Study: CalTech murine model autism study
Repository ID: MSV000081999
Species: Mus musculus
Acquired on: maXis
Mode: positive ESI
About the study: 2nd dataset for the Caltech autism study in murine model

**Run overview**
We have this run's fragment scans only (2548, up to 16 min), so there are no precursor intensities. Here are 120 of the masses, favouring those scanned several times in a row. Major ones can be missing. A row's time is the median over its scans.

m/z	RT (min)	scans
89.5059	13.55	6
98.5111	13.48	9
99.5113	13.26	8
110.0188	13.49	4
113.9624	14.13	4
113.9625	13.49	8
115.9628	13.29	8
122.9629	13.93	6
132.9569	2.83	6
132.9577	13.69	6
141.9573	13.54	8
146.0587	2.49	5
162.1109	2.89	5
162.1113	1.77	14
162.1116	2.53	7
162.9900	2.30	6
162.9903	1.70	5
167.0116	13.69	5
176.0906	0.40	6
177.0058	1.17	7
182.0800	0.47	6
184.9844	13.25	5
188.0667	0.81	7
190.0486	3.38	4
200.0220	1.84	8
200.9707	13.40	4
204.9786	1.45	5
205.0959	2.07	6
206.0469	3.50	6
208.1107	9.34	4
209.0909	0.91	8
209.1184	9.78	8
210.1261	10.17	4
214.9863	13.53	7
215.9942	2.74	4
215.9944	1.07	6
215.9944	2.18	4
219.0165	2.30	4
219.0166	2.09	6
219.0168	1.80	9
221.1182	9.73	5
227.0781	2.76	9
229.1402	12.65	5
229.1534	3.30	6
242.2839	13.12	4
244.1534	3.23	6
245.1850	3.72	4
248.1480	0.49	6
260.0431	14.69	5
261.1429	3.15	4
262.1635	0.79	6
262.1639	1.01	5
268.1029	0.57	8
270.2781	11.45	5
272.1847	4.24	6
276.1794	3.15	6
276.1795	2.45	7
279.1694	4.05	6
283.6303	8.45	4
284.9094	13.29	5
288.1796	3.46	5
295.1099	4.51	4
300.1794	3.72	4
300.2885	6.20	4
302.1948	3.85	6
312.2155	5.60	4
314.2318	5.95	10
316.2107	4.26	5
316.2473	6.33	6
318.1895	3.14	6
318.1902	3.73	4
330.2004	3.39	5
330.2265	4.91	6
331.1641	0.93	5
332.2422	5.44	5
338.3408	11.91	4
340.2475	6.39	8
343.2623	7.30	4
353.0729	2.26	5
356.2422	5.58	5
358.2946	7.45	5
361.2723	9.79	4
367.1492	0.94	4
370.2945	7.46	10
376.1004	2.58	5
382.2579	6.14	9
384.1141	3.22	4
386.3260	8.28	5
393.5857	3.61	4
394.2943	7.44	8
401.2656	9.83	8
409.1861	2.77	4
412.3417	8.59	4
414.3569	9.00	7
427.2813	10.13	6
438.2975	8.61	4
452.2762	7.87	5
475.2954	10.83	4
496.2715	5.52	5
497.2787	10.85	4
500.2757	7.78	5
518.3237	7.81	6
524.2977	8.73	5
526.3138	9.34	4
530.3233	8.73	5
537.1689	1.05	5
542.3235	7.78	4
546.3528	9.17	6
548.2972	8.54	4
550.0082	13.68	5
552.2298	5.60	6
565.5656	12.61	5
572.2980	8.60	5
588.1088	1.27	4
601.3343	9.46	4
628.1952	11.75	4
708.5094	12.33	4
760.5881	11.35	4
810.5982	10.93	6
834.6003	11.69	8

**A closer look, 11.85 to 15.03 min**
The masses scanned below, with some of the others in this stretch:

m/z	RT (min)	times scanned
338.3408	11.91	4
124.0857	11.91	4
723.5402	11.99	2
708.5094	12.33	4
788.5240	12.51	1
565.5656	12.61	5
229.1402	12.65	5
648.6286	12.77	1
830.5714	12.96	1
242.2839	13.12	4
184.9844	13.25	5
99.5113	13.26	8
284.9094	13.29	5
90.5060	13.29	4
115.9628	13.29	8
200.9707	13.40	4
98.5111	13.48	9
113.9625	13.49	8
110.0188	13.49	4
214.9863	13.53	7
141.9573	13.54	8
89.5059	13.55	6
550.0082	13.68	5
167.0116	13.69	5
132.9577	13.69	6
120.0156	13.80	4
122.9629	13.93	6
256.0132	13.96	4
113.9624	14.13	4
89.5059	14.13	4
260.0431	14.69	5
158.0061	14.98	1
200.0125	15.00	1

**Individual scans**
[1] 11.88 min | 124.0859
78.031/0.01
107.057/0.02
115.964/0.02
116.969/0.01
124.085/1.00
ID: Ion formula probably C6H10N3+.

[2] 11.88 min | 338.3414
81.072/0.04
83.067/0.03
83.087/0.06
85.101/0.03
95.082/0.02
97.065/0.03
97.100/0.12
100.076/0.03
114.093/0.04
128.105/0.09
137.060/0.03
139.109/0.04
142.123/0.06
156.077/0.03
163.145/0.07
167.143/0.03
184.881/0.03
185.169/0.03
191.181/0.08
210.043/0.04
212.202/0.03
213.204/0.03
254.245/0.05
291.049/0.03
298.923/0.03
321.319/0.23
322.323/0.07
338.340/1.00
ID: Composition C22H44NO+; not identified further.

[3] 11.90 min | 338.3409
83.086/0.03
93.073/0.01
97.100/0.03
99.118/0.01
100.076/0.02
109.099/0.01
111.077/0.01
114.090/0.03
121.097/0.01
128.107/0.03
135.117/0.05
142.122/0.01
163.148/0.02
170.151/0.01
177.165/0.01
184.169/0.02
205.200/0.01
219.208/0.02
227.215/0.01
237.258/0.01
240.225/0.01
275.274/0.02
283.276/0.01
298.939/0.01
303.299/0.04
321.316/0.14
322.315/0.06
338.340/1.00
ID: Tentatively the lipid FA 22:1 amide (C22H43NO, [M+H]+). (p = 0.55).
Assigned peaks:
- 83.086 = C6H11+
- 97.100 = C7H13+
- 100.076 = C5H10NO+
- 109.099 = C8H13+
- 114.090 = C6H12NO+
- 128.107 = C7H14NO+
- 135.117 = C10H15+
- 142.122 = C8H16NO+ (loss of C14H28)
- 163.148 = C12H19+
- 170.151 = C10H20NO+ (loss of C12H24)
- 184.169 = C11H22NO+ (loss of C11H22)
- 321.316 = C22H41O+ (loss of NH3)
- 338.340 = precursor

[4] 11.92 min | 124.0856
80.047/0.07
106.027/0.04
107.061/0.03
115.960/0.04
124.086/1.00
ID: Composition C6H10N3+; not identified further. This scan alone may not settle the call.

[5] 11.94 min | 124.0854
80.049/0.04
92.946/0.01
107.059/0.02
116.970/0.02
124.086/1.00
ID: Likely formula C6H9N3 ([M+H]+, ion C6H10N3+). This scan alone may not settle the call. (p = 0.76).
Ranked candidates for C6H9N3 [M+H]+:
- 2,5-dimethylpyrimidin-4-amine, Cc1ncc(C)c(N)n1: 0.31
- 2-amino-4,6-dimethylpyrimidine, Cc1cc(C)nc(N)n1: 0.15
- not listed: 0.54
Assigned peaks:
- 80.049 = C5H6N+ (loss of CH4N2)
- 107.059 = C6H7N2+ (loss of NH3)
- 124.086 = precursor

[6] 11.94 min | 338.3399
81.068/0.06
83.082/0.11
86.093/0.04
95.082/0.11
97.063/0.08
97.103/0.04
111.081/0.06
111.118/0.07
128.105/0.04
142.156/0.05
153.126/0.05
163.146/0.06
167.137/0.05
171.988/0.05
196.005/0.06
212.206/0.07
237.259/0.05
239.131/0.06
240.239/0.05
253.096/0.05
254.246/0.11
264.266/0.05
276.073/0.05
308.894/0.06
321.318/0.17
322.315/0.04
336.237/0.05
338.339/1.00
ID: Ion formula probably C22H44NO+.

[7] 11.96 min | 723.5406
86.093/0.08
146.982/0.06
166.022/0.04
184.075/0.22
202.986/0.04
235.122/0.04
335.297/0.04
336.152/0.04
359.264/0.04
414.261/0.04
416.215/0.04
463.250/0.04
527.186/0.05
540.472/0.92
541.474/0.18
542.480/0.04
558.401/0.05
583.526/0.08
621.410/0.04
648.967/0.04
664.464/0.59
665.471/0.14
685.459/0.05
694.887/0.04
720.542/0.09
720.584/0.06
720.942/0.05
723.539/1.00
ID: Likely formula C39H77N2O6P ([M+Na]+, ion C39H77N2NaO6P+). (p = 0.74).
Assigned peaks:
- 184.075 = C12H10NO+
- 664.464 = C36H68NNaO6P+ (loss of C3H9N)
- 723.539 = precursor

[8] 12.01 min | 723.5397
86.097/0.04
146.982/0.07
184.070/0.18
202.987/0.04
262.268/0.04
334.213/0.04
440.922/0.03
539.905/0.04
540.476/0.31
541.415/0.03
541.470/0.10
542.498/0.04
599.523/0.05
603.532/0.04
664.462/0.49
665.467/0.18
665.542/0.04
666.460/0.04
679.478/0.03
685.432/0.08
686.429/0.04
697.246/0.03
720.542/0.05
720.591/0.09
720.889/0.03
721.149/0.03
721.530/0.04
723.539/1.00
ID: Likely formula C39H77N2O6P ([M+Na]+, ion C39H77N2NaO6P+). (p = 0.74).
Assigned peaks:
- 86.097 = C5H12N+
- 664.462 = C36H68NNaO6P+ (loss of C3H9N)
- 679.478 = C36H69N2NaO6P+ (loss of C3H8)
- 723.539 = precursor

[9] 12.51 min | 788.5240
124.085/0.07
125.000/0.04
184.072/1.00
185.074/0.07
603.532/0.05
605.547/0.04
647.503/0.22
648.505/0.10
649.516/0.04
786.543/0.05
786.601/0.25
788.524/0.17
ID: Composition C45H75NO8P+; not identified further. (p = 0.92). Class: Glycerophospholipids.
Assigned peaks:
- 125.000 = C2H6O4P+
- 184.072 = C5H15NO4P+
- 603.532 = C39H71O4+ (loss of C6H4NO4P)
- 647.503 = C43H67O4+ (loss of C2H8NO4P)
- 649.516 = C43H69O4+ (loss of C2H6NO4P)
- 788.524 = precursor

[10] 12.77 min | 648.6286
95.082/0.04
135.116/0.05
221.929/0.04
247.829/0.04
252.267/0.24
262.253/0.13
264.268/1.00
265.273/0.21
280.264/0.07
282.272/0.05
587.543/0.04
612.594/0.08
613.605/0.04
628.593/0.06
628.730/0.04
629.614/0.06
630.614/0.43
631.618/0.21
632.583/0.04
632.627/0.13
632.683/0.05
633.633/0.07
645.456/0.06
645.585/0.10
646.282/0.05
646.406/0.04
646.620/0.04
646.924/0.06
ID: Likely formula C42H81NO3 ([M+H]+, ion C42H82NO3+). (p = 0.95). Class: Sphingolipids.
Assigned peaks:
- 135.116 = C10H15+
- 252.267 = C17H34N+
- 262.253 = C18H32N+
- 264.268 = C18H34N+
- 280.264 = C18H34NO+
- 630.614 = C42H80NO2+ (loss of H2O)

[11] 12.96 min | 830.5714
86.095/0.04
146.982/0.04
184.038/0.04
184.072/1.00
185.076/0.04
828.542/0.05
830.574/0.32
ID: Likely the lipid PC 40:8 (C48H80NO8P, [M+H]+). (p = 0.83).
Assigned peaks:
- 86.095 = C5H12N+
- 184.072 = C5H15NO4P+
- 830.574 = precursor

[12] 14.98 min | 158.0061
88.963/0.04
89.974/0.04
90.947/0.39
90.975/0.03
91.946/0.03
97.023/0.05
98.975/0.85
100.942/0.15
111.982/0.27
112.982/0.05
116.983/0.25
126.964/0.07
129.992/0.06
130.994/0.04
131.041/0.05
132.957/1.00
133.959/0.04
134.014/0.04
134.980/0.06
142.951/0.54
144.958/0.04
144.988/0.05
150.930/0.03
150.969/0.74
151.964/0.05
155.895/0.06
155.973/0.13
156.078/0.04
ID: Reads as inorganic or metal-containing ion. (p = 0.80)

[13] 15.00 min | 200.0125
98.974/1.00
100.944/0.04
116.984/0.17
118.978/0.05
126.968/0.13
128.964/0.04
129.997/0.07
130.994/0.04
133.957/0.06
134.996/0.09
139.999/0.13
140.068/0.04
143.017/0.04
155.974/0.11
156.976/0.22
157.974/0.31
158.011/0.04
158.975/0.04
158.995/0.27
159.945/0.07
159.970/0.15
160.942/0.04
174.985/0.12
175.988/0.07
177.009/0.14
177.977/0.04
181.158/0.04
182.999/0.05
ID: Reads as inorganic or metal-containing ion. This scan alone may not settle the call. (p = 0.77)

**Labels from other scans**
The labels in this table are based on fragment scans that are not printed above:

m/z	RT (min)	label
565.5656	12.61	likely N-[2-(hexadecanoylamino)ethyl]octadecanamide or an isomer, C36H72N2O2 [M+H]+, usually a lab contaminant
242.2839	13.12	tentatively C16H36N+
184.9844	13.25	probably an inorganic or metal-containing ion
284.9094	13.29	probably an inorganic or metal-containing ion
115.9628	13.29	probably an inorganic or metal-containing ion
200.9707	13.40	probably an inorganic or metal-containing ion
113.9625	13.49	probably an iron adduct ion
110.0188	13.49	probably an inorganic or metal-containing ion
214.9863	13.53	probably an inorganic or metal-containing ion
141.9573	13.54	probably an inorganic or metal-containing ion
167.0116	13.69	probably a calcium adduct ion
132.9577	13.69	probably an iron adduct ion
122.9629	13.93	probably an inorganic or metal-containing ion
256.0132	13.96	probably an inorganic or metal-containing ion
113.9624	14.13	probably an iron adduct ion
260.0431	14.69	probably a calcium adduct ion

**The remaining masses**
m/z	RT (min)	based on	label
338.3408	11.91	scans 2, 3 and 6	tentatively FA 22:1 amide, C22H43NO [M+H]+, usually a lab contaminant
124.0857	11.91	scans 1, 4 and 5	probably C6H9N3 [M+H]+
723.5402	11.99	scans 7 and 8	probably C39H77N2O6P [M+Na]+
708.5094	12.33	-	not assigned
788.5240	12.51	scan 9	C45H75NO8P+
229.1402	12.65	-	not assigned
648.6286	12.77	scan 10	probably C42H81NO3 [M+H]+
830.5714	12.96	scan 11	likely PC 40:8, C48H80NO8P [M+H]+
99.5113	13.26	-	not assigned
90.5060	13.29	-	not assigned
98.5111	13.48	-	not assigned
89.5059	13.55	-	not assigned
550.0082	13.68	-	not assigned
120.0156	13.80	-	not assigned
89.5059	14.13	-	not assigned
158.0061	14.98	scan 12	probably an inorganic or metal-containing ion
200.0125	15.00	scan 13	probably an inorganic or metal-containing ion